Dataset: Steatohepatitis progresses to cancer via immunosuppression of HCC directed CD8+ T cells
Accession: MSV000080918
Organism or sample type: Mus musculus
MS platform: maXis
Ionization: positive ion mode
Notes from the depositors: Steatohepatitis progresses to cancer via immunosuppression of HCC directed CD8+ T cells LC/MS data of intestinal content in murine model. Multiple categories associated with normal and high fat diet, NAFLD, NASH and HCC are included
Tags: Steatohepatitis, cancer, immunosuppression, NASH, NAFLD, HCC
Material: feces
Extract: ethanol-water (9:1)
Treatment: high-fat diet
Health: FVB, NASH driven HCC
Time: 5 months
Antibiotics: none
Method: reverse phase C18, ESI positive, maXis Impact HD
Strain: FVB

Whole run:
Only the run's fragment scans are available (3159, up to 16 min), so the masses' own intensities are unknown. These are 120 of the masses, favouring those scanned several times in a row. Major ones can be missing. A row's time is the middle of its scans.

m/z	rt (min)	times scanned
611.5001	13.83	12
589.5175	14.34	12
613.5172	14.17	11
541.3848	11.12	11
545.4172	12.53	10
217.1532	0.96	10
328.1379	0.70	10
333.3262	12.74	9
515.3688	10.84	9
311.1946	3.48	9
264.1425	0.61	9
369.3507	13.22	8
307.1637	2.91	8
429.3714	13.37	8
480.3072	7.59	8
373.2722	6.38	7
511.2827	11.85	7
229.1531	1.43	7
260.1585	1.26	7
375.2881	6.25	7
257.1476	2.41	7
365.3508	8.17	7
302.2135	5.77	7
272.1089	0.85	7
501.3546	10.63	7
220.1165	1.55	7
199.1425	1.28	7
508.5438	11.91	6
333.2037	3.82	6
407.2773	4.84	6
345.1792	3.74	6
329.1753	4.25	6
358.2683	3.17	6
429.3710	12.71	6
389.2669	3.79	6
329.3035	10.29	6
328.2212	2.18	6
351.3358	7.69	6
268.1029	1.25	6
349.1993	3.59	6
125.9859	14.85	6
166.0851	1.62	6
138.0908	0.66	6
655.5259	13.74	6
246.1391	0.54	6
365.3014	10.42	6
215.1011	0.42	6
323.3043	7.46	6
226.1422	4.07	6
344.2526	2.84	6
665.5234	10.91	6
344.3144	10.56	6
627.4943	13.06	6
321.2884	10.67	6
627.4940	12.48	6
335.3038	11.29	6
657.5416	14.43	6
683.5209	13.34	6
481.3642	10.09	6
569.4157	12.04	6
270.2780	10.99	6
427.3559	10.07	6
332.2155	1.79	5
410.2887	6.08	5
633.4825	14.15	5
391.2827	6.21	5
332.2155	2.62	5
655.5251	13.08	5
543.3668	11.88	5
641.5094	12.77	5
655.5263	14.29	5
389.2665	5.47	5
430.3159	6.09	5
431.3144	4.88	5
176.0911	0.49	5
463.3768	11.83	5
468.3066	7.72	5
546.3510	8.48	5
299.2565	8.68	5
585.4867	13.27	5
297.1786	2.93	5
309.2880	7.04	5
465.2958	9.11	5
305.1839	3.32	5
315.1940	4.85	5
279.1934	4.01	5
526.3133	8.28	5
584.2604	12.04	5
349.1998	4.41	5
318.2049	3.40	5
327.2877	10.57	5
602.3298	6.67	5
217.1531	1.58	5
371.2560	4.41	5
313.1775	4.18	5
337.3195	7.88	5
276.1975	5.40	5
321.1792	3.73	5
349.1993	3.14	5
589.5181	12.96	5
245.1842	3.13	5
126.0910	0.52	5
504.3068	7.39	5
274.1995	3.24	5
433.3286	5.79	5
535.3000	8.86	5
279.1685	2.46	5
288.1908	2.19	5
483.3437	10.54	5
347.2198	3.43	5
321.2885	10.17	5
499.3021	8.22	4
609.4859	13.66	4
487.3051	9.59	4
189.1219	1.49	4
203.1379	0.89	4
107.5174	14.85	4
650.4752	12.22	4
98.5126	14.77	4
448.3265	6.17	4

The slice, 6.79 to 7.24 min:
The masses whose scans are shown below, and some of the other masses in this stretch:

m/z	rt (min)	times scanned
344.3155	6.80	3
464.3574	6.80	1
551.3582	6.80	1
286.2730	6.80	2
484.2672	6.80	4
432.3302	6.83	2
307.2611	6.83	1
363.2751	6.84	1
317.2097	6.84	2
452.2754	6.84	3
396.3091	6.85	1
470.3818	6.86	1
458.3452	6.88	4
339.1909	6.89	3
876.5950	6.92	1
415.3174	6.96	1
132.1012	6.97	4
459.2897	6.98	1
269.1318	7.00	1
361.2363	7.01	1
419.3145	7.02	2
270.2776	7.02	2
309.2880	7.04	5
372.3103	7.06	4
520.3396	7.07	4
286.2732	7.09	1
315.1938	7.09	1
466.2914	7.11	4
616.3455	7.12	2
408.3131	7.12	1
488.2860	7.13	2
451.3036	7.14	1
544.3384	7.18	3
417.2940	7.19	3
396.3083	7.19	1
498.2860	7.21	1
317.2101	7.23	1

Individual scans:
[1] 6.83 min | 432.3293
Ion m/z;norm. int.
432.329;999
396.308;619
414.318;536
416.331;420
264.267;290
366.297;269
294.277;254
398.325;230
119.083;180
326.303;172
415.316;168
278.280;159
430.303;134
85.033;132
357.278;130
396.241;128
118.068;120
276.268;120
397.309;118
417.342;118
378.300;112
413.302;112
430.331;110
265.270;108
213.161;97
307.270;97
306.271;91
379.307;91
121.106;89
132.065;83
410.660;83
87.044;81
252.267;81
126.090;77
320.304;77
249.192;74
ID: Mass differences fit H2O to 414.318, 2 H2O to 396.308, 3 H2O to 378.300, C6H12O6 to 252.267. Assigned ions: 414.318 C23H44NO5+, 396.308 C23H42NO4+, 366.297 C22H40NO3+, 326.303 C20H40NO2+, 294.277 C19H36NO+, 264.267 C18H34N+. Best ion formula, uncertain: C23H46NO6+.

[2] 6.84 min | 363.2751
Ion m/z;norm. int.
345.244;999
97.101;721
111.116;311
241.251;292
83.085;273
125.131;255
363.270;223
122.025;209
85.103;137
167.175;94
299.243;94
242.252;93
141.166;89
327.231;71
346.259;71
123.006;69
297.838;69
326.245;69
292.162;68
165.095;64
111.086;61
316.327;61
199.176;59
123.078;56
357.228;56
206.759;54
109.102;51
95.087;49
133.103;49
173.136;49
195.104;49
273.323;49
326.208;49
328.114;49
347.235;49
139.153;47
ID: Fragments with one fitting formula: 125.131 C9H17+, 111.116 C8H15+, 109.102 C8H13+, 97.101 C7H13+, 83.085 C6H11+. No confident formula. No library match.

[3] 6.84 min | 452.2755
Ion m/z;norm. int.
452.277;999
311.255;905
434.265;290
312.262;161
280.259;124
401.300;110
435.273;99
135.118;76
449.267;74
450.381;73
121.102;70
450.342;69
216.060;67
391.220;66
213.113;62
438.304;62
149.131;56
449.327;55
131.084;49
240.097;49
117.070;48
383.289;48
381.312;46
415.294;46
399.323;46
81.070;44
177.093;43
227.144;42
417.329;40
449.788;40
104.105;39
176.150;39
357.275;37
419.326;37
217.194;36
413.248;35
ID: Peaks explained: 434.265 C21H41NO6P+, 391.220 C19H36O6P+, 311.255 C19H35O3+. Lipid: LPE 16:1 (C21H42NO7P, [M+H]+). Double-bond position and branching are not determined.

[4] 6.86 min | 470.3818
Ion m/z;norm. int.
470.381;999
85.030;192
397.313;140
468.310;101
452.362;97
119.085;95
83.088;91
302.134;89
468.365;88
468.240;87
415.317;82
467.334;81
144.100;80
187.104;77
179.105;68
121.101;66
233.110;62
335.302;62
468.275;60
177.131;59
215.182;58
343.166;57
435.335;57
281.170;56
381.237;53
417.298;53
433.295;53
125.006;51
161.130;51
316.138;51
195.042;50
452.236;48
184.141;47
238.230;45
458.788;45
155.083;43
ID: Fragments with one fitting formula: 121.101 C9H13+, 119.085 C9H11+. No confident formula. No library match.

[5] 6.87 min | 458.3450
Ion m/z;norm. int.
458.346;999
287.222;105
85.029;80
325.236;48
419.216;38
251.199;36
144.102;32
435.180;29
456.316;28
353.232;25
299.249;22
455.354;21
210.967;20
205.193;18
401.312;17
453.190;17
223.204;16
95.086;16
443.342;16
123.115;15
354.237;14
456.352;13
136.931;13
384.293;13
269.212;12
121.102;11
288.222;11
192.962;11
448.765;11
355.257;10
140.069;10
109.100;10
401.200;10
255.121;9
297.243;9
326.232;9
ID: Assigned product ions: 325.236 C19H33O4+, 287.222 C16H31O4+, 251.199 C16H27O2+, 205.193 C15H25+, 144.102 C7H14NO2+, 85.029 C4H5O2+. [M+H]+ of CAR 18:1;O2, C25H47NO6 (rule-based lipid annotation). Only the carbons, unsaturation and extra oxygens of the chain are known.

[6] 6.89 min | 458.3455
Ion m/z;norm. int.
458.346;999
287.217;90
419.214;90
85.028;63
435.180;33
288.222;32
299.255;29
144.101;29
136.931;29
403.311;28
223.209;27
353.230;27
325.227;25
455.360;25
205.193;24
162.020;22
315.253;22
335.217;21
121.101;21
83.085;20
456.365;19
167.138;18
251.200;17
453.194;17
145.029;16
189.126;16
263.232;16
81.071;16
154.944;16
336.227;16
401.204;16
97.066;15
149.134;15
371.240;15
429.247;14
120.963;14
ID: Fragments: 299.255 C18H35O3+, 144.101 C7H14NO2+, 85.028 C4H5O2+. Lipid: CAR 18:1;O2 (C25H47NO6, [M+H]+). The places of the oxygens and of any double bond are not determined.

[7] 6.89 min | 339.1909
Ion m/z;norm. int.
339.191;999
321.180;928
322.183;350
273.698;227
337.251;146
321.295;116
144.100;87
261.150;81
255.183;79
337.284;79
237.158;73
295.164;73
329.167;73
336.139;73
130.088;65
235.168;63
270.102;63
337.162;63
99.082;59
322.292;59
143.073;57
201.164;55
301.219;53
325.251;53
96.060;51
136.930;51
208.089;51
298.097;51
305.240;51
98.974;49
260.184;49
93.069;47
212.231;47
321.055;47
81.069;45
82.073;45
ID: Fragments: 321.180 C20H26NaO2+, 295.164 C18H24NaO2+, 235.168 C15H23O2+, 201.164 C15H21+. Ion C20H28NaO3+, likely [M+Na]+ of C20H28O3; structure open. Confidence 0.91.
Chance of each structure for C20H28O3 [M+Na]+: 34% CC(C)(O)c1ccc2c(c1)CCC1C(C)(C(=O)O)CCCC21C; 10% CC(C)c1ccc2c(c1)C(O)CC1C(C)(C(=O)O)CCCC21C; 56% none of these

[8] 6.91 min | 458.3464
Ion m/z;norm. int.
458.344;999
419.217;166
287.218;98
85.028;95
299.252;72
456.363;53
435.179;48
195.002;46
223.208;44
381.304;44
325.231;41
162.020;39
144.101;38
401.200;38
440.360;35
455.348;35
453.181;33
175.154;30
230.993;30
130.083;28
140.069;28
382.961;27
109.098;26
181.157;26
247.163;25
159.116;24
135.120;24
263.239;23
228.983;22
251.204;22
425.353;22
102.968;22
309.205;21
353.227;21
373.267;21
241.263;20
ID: Fragment formulas: 181.157 C12H21O+, 159.116 C12H15+, 144.101 C7H14NO2+, 140.069 C7H10NO2+, 85.028 C4H5O2+. acylcarnitine; CAR 18:1;O2; C25H47NO6; [M+H]+.

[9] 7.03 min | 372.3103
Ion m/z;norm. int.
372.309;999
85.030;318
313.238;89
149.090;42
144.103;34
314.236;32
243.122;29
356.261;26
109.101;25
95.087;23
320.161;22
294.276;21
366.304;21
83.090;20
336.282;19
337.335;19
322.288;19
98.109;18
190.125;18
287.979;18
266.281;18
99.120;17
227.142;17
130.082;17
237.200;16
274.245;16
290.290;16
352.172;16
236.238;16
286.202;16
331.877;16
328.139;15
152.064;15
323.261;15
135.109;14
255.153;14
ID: Mass differences fit C3H9N to 313.238. Composition C21H42NO4+; not identified further. This scan alone may not settle the call.

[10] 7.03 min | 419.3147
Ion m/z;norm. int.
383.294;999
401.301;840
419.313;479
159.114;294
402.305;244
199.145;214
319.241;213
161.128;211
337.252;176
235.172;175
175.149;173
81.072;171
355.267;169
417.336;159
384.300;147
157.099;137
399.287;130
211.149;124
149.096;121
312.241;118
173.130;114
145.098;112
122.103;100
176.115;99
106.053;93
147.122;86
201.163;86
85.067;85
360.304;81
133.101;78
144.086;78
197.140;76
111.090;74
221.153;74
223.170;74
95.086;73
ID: Mass differences fit 2 H2O to 383.294. Assigned product ions: 401.301 C26H41O3+, 383.294 C26H39O2+, 337.252 C24H33O+, 319.241 C24H31+, 211.149 C16H19+, 157.099 C12H13+. Ion C26H43O4+, likely [M+H]+ of C26H42O4; structure open. Confidence 0.83.

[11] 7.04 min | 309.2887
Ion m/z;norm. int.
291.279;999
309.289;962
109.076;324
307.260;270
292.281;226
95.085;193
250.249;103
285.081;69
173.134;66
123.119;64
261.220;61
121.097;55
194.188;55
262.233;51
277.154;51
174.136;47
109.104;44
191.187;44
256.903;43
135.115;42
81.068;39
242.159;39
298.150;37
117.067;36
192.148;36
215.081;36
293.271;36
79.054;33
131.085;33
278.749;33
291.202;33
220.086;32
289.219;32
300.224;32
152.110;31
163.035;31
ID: Mass differences fit H2O to 291.279. Assigned ions: 291.279 C19H35N2+, 194.188 C13H24N+, 109.076 C6H9N2+, 95.085 C7H11+. Ion C19H37N2O+, likely [M+H]+ of C19H36N2O; structure open. Confidence 0.77.

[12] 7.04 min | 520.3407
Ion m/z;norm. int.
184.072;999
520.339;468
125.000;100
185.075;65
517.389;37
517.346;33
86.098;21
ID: Ion C26H51NO7P+, likely [M+H]+ of C26H50NO7P; structure open. Confidence 0.87. Class: Glycerophospholipids. This scan alone may not settle the call.

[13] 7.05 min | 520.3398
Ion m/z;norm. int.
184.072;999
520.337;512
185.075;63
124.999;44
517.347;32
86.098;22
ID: Ion C26H51NO7P+, likely [M+H]+ of C26H50NO7P; structure open. Confidence 0.89. Class: Glycerophospholipids. This scan alone may not settle the call.

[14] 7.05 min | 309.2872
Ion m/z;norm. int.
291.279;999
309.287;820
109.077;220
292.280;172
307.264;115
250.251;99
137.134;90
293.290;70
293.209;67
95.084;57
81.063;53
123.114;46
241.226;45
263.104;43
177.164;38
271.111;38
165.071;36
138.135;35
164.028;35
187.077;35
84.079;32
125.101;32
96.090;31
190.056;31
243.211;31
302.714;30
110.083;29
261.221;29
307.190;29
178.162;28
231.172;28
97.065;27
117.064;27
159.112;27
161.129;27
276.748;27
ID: Ion C19H37N2O+, likely [M+H]+ of C19H36N2O; structure open. This scan alone may not settle the call. Confidence 0.72.

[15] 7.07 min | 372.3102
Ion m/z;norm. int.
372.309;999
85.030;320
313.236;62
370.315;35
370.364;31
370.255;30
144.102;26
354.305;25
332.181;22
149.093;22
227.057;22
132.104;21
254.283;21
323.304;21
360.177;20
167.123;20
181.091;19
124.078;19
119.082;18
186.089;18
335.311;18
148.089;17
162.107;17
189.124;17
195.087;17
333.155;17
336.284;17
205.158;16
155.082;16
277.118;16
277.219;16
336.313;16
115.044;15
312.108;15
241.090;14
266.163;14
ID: Mass differences fit C3H9N to 313.236. Fragments: 313.236 C18H33O4+, 144.102 C7H14NO2+. Composition C21H42NO4+; not identified further.

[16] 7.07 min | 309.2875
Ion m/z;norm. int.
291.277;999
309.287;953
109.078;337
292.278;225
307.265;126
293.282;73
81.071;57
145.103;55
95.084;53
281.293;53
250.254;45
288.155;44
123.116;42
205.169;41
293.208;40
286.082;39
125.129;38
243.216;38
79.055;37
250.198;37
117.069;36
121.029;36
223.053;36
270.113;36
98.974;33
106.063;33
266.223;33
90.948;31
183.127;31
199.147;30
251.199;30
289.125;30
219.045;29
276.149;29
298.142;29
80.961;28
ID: Mass differences fit H2O to 291.277. Ion C19H37N2O+, likely [M+H]+ of C19H36N2O; structure open. This scan alone may not settle the call. Confidence 0.72.

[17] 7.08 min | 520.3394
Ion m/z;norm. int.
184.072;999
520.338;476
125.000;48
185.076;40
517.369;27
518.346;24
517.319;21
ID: Ion C26H51NO7P+, likely [M+H]+ of C26H50NO7P; structure open. Confidence 0.87. Class: Glycerophospholipids. This scan alone may not settle the call.

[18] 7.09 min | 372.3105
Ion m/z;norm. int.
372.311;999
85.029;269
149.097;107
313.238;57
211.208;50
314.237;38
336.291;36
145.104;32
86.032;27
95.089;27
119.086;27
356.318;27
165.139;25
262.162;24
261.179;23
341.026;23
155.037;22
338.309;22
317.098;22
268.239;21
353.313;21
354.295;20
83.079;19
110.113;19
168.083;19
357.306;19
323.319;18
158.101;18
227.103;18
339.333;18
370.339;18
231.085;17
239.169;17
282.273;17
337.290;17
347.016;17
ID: Mass differences fit 2 H2O to 336.291, C3H9N to 313.238. Fragment formulas: 336.291 C21H38NO2+, 313.238 C18H33O4+, 119.086 C9H11+, 85.029 C4H5O2+. Best ion formula, uncertain: C21H42NO4+. Confidence 0.84. Class: Fatty Acyls.

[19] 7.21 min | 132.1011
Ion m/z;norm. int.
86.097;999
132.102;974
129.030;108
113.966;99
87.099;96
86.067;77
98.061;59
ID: Tentatively Leucine, CC(C)CC(N)C(=O)O or a related isomer (C6H13NO2, [M+H]+). Confidence 0.56. Class: Carboxylic acids and derivatives. This scan alone may not settle the call.

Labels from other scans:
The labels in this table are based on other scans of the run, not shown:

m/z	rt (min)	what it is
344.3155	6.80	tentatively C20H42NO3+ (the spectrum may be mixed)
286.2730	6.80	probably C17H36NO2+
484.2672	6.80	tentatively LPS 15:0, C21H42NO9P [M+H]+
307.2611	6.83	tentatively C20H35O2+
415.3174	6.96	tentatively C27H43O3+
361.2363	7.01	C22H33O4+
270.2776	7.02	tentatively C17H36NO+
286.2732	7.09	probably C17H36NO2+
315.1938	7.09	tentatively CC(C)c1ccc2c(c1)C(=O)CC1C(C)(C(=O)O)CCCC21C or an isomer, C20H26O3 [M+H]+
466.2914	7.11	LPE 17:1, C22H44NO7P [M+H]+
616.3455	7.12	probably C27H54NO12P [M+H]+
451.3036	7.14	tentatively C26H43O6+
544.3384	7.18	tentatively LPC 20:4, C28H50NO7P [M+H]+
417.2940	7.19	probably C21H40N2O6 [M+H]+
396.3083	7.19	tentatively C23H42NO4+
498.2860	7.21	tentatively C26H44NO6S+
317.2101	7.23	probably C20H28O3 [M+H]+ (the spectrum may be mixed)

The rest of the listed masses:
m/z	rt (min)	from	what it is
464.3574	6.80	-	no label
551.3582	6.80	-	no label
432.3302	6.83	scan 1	tentatively C23H46NO6+
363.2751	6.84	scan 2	no label
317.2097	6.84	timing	probably [M+H]+ of the molecule that gives 339.1909 (C20H28O3)
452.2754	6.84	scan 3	LPE 16:1, C21H42NO7P [M+H]+
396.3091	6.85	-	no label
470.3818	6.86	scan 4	no label
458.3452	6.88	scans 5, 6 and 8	CAR 18:1;O2, C25H47NO6 [M+H]+
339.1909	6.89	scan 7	probably C20H28O3 [M+Na]+
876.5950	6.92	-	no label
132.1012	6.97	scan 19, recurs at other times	tentatively Leucine or an isomer, C6H13NO2 [M+H]+ (perhaps background, or a peak's tail)
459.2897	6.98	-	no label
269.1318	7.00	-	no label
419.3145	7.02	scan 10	probably C26H42O4 [M+H]+
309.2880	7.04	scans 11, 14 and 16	probably C19H36N2O [M+H]+
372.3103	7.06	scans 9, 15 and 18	probably C21H42NO4+
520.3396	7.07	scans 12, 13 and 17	probably C26H50NO7P [M+H]+
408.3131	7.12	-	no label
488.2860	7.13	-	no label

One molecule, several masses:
- At 6.89 min, 2 masses probably come from one molecule, C20H28O3: 339.1909 [M+Na]+ and 317.2097 [M+H]+.